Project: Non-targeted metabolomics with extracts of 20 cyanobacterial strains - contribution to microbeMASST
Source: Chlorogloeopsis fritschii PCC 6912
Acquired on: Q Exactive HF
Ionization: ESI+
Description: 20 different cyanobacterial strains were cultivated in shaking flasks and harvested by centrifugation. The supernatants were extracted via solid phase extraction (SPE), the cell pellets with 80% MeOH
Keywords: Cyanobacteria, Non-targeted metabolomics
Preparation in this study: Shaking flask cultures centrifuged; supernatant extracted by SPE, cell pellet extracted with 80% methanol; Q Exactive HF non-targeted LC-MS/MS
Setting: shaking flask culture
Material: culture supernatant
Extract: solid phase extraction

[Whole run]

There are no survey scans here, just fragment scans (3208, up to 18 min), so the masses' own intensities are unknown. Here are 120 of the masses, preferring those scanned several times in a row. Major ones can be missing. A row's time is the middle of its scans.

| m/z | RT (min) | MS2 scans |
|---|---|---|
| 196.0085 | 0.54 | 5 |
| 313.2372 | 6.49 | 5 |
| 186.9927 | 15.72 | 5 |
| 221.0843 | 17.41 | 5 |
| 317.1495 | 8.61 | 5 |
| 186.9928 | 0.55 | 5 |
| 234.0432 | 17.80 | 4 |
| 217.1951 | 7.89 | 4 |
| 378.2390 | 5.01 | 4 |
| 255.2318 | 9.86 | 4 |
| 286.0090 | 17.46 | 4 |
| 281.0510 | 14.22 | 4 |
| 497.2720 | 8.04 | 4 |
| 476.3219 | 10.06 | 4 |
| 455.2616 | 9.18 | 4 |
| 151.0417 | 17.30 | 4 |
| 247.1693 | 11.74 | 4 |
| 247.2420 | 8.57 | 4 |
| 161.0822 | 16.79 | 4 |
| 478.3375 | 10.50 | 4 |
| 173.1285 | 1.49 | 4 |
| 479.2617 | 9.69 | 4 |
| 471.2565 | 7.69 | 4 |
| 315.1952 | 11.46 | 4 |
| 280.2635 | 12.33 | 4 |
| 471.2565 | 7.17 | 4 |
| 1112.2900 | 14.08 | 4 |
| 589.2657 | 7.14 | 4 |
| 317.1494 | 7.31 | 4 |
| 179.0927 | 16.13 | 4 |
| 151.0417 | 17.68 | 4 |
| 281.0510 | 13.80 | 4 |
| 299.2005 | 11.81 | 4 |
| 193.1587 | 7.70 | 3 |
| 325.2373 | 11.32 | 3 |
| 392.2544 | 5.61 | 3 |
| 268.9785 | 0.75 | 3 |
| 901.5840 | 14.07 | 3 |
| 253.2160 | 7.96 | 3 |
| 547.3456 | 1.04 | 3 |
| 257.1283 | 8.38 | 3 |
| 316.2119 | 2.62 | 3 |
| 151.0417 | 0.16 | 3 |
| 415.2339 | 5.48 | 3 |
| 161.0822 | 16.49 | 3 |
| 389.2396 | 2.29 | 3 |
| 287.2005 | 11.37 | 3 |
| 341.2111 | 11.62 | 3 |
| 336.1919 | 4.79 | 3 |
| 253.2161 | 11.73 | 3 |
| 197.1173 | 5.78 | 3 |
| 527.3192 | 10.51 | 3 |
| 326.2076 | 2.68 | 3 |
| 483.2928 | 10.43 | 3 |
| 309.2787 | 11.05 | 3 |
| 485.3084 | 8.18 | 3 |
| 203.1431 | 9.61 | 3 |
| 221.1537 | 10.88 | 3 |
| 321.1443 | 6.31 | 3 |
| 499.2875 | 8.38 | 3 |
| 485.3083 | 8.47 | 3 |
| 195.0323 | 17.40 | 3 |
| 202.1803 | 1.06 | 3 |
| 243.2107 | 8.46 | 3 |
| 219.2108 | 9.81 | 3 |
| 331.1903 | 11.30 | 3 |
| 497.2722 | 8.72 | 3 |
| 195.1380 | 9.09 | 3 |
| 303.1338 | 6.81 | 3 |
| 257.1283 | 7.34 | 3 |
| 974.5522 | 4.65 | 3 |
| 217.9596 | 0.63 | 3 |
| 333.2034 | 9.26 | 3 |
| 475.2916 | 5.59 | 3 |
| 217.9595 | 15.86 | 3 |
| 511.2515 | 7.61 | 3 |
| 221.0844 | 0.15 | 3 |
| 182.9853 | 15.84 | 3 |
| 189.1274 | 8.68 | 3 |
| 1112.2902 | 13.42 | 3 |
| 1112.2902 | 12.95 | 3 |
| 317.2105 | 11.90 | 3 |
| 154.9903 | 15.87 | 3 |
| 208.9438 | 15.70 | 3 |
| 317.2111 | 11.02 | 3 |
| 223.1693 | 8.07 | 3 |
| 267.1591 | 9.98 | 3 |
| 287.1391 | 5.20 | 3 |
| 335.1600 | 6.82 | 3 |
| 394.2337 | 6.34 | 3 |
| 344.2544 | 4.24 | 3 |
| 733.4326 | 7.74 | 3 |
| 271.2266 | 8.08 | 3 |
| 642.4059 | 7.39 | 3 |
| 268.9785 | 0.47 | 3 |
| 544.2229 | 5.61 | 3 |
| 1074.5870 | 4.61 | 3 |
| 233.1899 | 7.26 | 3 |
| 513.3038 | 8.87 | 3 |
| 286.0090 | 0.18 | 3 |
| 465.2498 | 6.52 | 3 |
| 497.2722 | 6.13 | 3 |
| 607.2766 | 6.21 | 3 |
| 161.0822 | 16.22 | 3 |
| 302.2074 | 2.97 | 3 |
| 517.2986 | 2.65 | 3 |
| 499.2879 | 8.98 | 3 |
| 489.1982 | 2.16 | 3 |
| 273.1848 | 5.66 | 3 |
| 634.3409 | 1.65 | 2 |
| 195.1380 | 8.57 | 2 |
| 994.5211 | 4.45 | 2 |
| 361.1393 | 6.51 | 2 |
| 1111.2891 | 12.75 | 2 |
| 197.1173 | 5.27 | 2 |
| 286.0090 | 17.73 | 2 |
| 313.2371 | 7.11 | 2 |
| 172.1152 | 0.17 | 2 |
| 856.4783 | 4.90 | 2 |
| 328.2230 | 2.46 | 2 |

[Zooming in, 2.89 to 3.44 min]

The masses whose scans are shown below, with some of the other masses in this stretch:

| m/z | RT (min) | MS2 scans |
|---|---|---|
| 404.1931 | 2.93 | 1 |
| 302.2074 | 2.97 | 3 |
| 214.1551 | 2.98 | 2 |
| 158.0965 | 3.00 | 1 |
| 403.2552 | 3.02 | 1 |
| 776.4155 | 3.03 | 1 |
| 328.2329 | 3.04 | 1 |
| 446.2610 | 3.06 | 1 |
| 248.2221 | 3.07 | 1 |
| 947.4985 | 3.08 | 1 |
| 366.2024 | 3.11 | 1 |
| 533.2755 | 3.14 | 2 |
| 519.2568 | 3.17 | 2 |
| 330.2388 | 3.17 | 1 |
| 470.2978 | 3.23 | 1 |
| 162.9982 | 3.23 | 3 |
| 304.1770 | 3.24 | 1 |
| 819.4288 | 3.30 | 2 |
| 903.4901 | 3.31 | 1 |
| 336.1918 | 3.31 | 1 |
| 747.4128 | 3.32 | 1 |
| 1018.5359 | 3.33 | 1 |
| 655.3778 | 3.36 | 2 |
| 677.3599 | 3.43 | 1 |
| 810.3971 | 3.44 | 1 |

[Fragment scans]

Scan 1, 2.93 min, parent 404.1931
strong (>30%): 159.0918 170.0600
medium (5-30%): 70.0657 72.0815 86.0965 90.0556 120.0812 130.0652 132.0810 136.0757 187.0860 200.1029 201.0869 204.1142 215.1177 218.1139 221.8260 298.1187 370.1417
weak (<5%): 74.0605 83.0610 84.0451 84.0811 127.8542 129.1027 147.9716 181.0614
[M+H]+ of C19H25N5O5; a weak lead is CC(NC(=O)C(CCC(N)=O)NC(=O)C(N)Cc1c[nH]c2ccccc12)C(=O)O or something close to it. Class: Polypeptides.
Peak formulas, by exact mass: 298.1187 = C16H16N3O3+ (C3H10N2O2 lost); 218.1139 = C8H16N3O4+ (C11H10N2O lost); 215.1177 = C13H15N2O+ (C6H11N3O4 lost); 204.1142 = C11H14N3O+; 201.0869 = C8H13N2O4+; 200.1029 = C8H14N3O3+; 187.0860 = C9H9N5+•; 170.0600 = C11H8NO+; 159.0918 = C10H11N2+; 136.0757 = C8H10NO+; 132.0810 = C9H10N+; 130.0652 = C9H8N+; 129.1027 = C6H13N2O+; 120.0812 = C8H10N+; 90.0556 = C3H8NO2+; 86.0965 = C5H12N+; 84.0811 = C5H10N+; 84.0451 = C4H6NO+; 72.0815 = C4H10N+; 70.0657 = C4H8N+

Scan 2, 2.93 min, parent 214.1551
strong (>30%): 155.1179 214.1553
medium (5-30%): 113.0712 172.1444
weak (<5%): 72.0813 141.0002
Likely formula C10H19N3O2 ([M+H]+, ion C10H20N3O2+).
Peak formulas, by exact mass: 214.1553 = C10H20N3O2+ (precursor); 172.1444 = C8H18N3O+ (C2H2O lost); 155.1179 = C8H15N2O+ (C2H5NO lost); 113.0712 = C5H9N2O+ (C5H11NO lost); 72.0813 = C4H10N+ (C6H10N2O2 lost)
Candidates for C10H19N3O2 [M+H]+, with the chance of each: CC(=O)NCCCCN1CCCNC1=O (in silico), p=0.13; other, p=0.87

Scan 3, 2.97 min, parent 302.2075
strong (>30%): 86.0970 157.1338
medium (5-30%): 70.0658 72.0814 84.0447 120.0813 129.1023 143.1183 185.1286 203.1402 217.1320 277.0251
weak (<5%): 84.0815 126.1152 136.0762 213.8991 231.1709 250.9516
Likely formula C14H27N3O4 ([M+H]+, ion C14H28N3O4+).
Peak formulas, by exact mass: 231.1709 = C11H23N2O3+ (C3H5NO lost); 203.1402 = C9H19N2O3+ (C5H9NO lost); 185.1286 = C9H17N2O2+ (C5H11NO2 lost); 157.1338 = C8H17N2O+ (C6H11NO3 lost); 143.1183 = C7H15N2O+ (C7H13NO3 lost); 136.0762 = C8H10NO+; 129.1023 = C6H13N2O+ (C8H15NO3 lost); 120.0813 = C8H10N+; 86.0970 = C5H12N+; 84.0815 = C5H10N+; 84.0447 = C4H6NO+; 72.0814 = C4H10N+; 70.0658 = C4H8N+

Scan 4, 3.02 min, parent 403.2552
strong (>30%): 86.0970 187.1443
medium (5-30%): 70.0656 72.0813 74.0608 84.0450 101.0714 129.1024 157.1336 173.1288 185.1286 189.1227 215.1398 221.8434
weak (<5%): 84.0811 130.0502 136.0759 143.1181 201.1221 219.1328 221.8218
Likely formula C18H34N4O6 ([M+H]+, ion C18H35N4O6+).
Peak formulas, by exact mass: 215.1398 = C10H19N2O3+ (C8H16N2O3 lost); 187.1443 = C9H19N2O2+; 185.1286 = C9H17N2O2+; 173.1288 = C8H17N2O2+; 157.1336 = C8H17N2O+; 136.0759 = C8H10NO+; 130.0502 = C5H8NO3+; 129.1024 = C6H13N2O+; 101.0714 = C4H9N2O+; 86.0970 = C5H12N+; 84.0811 = C5H10N+; 84.0450 = C4H6NO+; 74.0608 = C3H8NO+; 72.0813 = C4H10N+; 70.0656 = C4H8N+

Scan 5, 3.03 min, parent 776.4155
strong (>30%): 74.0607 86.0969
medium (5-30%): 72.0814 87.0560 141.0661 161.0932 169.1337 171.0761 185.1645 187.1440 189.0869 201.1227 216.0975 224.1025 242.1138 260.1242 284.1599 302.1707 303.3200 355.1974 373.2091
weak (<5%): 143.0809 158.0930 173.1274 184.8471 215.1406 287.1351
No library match. No confident formula. By mass alone: 169.1337 C9H17N2O+, 141.0661 C6H9N2O2+, 87.0560 C3H7N2O+, 86.0969 C5H12N+, 74.0607 C3H8NO+, 72.0814 C4H10N+. Possible markers: 86.0969 (leucine or isoleucine immonium).

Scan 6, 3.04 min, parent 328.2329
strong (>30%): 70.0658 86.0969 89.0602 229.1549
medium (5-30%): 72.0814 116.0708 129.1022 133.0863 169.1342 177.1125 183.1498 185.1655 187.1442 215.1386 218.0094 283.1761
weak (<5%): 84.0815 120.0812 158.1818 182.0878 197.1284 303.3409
Ion formula C14H34NO7+; adduct and structure open. Class: Organooxygen compounds. A better scan would help confirm this.
Peak formulas, by exact mass: 283.1761 = C12H27O7+ (C2H7N lost); 177.1125 = C8H17O4+; 133.0863 = C6H13O3+; 89.0602 = C4H9O2+

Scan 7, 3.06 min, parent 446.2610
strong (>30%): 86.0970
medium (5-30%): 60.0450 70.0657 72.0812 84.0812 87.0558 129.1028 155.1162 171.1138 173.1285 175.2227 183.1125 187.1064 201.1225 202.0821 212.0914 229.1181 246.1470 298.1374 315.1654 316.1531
Ion formula probably C19H36N5O7+. The call may need more than this one scan.
Peak formulas, by exact mass: 298.1374 = C8H20N5O7+ (C11H16 lost); 229.1181 = C10H17N2O4+; 202.0821 = C7H12N3O4+; 183.1125 = C9H15N2O2+; 173.1285 = C8H17N2O2+; 171.1138 = C8H15N2O2+; 129.1028 = C6H13N2O+; 87.0558 = C3H7N2O+; 86.0970 = C5H12N+; 84.0812 = C5H10N+; 72.0812 = C4H10N+; 70.0657 = C4H8N+; 60.0450 = C2H6NO+

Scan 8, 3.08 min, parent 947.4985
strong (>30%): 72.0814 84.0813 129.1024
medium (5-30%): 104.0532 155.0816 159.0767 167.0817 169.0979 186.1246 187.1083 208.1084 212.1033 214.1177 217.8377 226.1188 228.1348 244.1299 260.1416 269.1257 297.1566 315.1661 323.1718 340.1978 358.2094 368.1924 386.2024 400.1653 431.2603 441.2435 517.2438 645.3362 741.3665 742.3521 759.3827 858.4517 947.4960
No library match. No confident formula. By mass alone: 169.0979 C8H13N2O2+, 167.0817 C8H11N2O2+, 159.0767 C6H11N2O3+, 155.0816 C7H11N2O2+, 129.1024 C6H13N2O+, 84.0813 C5H10N+, 72.0814 C4H10N+. Possible markers: 84.0813 (lysine or pipecolate immonium).

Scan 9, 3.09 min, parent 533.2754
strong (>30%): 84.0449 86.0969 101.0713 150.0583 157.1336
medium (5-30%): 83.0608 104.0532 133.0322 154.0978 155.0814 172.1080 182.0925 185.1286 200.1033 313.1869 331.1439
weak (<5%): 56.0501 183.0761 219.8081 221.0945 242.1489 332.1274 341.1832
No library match. No confident formula. By mass alone: 157.1336 C8H17N2O+, 154.0978 C7H12N3O+, 101.0713 C4H9N2O+, 86.0969 C5H12N+, 84.0449 C4H6NO+, 83.0608 C4H7N2+. Possible markers: 86.0969 (leucine or isoleucine immonium), 84.0449 (glutamate or glutamine fragment).

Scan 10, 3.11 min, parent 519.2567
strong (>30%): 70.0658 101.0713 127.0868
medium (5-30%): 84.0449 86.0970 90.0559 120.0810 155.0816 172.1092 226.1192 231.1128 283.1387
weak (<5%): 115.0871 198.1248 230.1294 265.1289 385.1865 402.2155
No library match. No confident formula. By mass alone: 155.0816 C7H11N2O2+, 127.0868 C6H11N2O+, 120.0810 C8H10N+, 101.0713 C4H9N2O+, 86.0970 C5H12N+, 84.0449 C4H6NO+, 70.0658 C4H8N+. Possible markers: 120.0810 (phenylalanine immonium), 84.0449 (glutamate or glutamine fragment), 70.0658 (proline immonium).

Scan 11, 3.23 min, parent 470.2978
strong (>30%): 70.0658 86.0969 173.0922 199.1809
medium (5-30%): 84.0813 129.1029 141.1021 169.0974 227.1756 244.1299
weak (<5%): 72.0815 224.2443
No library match. No confident formula. By mass alone: 173.0922 C7H13N2O3+, 169.0974 C8H13N2O2+, 129.1029 C6H13N2O+, 86.0969 C5H12N+, 84.0813 C5H10N+, 70.0658 C4H8N+. Possible markers: 86.0969 (leucine or isoleucine immonium), 70.0658 (proline immonium).

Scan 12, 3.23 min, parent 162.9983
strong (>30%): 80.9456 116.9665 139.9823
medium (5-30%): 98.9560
Reads as inorganic or metal-containing ion.

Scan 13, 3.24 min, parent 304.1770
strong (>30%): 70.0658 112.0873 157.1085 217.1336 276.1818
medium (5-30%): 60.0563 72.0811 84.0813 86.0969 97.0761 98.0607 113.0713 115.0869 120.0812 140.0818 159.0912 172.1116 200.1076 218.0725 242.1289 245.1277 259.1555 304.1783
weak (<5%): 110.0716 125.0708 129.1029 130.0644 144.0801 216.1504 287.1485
[M+H]+ of C15H21N5O2; a weak lead is N=C(N)NCCCC1NC(=O)C(Cc2ccccc2)NC1=O or something close to it.
Peak formulas, by exact mass: 304.1783 = C15H22N5O2+ (precursor); 276.1818 = C14H22N5O+ (CO lost); 259.1555 = C14H19N4O+ (CH3NO lost); 245.1277 = C12H15N5O+•; 242.1289 = C14H16N3O+ (CH6N2O lost); 217.1336 = C13H17N2O+ (C2H5N3O lost); 216.1504 = C13H18N3+ (C2H4N2O2 lost); 200.1076 = C13H14NO+ (C2H8N4O lost); 172.1116 = C12H14N+ (C3H8N4O2 lost); 159.0912 = C10H11N2+ (C5H11N3O2 lost); 157.1085 = C6H13N4O+ (C9H9NO lost); 140.0818 = C6H10N3O+ (C9H12N2O lost); 120.0812 = C8H10N+ (C7H12N4O2 lost); 115.0869 = C5H11N2O+ (C10H11N3O lost); 113.0713 = C5H9N2O+ (C10H13N3O lost); 112.0873 = C5H10N3+ (C10H12N2O2 lost); 98.0607 = C5H8NO+; 97.0761 = C5H9N2+; 86.0969 = C5H12N+; 84.0813 = C5H10N+; 72.0811 = C4H10N+; 70.0658 = C4H8N+

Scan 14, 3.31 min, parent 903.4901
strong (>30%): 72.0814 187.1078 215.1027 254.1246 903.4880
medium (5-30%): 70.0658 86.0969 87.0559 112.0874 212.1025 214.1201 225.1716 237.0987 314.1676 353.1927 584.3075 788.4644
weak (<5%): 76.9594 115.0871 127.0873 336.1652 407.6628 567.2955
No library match. No confident formula. By mass alone: 127.0873 C6H11N2O+, 115.0871 C5H11N2O+, 112.0874 C5H10N3+, 87.0559 C3H7N2O+, 86.0969 C5H12N+, 72.0814 C4H10N+, 70.0658 C4H8N+. Possible markers: 86.0969 (leucine or isoleucine immonium), 70.0658 (proline immonium).

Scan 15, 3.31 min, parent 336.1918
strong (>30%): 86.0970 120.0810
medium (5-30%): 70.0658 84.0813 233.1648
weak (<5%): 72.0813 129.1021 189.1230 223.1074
[M+H]+ of C17H25N3O4; a weak lead is Leu-Phe-Gly, CC(C)CC(N)C(=O)NC(Cc1ccccc1)C(=O)NCC(=O)O or something close to it. Class: Polypeptides.
Peak formulas, by exact mass: 233.1648 = C14H21N2O+ (C3H5NO3 lost); 223.1074 = C11H15N2O3+ (C6H11NO lost); 189.1230 = C8H17N2O3+ (C9H9NO lost); 120.0810 = C8H10N+; 86.0970 = C5H12N+; 84.0813 = C5H10N+; 72.0813 = C4H10N+; 70.0658 = C4H8N+
Candidates for C17H25N3O4 [M+H]+, with the chance of each: Leu-Phe-Gly, CC(C)CC(N)C(=O)NC(Cc1ccccc1)C(=O)NCC(=O)O, p=0.38; Ile-Phe-Gly, CCC(C)C(N)C(=O)NC(Cc1ccccc1)C(=O)NCC(=O)O, p=0.07; other, p=0.55

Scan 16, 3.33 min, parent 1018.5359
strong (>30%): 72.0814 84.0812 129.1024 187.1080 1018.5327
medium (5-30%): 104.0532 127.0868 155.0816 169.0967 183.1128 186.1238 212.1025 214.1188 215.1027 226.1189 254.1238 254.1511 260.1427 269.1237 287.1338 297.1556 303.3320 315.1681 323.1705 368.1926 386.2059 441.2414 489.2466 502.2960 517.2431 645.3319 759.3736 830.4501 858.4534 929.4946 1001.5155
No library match. No confident formula. By mass alone: 155.0816 C7H11N2O2+, 129.1024 C6H13N2O+, 127.0868 C6H11N2O+, 84.0812 C5H10N+, 72.0814 C4H10N+. Possible markers: 84.0812 (lysine or pipecolate immonium).

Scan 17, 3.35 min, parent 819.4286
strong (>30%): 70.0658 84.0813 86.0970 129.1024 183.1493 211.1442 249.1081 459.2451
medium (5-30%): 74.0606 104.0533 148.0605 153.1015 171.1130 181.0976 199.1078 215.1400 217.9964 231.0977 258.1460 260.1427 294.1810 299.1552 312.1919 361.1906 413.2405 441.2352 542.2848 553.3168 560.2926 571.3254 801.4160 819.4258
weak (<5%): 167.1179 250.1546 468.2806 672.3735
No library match. No confident formula. By mass alone: 171.1130 C8H15N2O2+, 148.0605 C5H10NO4+, 129.1024 C6H13N2O+, 86.0970 C5H12N+, 84.0813 C5H10N+, 74.0606 C3H8NO+, 70.0658 C4H8N+. Possible markers: 86.0970 (leucine or isoleucine immonium), 84.0813 (lysine or pipecolate immonium), 70.0658 (proline immonium).

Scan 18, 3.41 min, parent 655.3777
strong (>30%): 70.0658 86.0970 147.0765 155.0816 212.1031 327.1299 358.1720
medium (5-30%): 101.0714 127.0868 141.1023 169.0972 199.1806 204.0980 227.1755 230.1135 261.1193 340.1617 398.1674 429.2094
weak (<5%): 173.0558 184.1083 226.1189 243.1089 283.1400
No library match. No confident formula. By mass alone: 169.0972 C8H13N2O2+, 155.0816 C7H11N2O2+, 147.0765 C5H11N2O3+, 141.1023 C7H13N2O+, 127.0868 C6H11N2O+, 101.0714 C4H9N2O+, 86.0970 C5H12N+, 70.0658 C4H8N+. Possible markers: 86.0970 (leucine or isoleucine immonium), 70.0658 (proline immonium).

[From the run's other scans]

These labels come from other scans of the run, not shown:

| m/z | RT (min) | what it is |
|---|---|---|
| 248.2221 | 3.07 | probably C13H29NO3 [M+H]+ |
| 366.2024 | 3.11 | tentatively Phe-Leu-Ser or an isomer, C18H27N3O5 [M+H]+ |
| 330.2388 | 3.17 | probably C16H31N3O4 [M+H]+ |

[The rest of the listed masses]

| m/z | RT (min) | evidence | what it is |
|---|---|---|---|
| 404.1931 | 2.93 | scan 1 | tentatively CC(NC(=O)C(CCC(N)=O)NC(=O)C(N)Cc1c[nH]c2ccccc12)C(=O)O or an isomer, C19H25N5O5 [M+H]+ |
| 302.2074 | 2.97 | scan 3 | probably C14H27N3O4 [M+H]+ |
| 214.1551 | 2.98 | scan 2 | probably C10H19N3O2 [M+H]+ |
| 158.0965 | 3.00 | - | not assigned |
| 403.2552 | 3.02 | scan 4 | probably C18H34N4O6 [M+H]+ |
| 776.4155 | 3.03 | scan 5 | not assigned |
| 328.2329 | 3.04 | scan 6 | probably C14H34NO7+ |
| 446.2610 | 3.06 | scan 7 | tentatively C19H36N5O7+ |
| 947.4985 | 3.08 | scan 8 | not assigned |
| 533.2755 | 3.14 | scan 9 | not assigned |
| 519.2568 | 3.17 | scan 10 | not assigned |
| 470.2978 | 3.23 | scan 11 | not assigned |
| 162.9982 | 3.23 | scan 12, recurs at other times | probably an inorganic or metal-containing ion (perhaps background, or a peak's tail) |
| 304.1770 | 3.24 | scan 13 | tentatively N=C(N)NCCCC1NC(=O)C(Cc2ccccc2)NC1=O or an isomer, C15H21N5O2 [M+H]+ |
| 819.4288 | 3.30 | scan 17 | not assigned |
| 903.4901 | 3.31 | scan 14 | not assigned |
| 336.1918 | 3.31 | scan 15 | tentatively Leu-Phe-Gly or an isomer, C17H25N3O4 [M+H]+ |
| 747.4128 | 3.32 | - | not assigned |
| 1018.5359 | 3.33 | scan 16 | not assigned |
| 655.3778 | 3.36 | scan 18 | not assigned |
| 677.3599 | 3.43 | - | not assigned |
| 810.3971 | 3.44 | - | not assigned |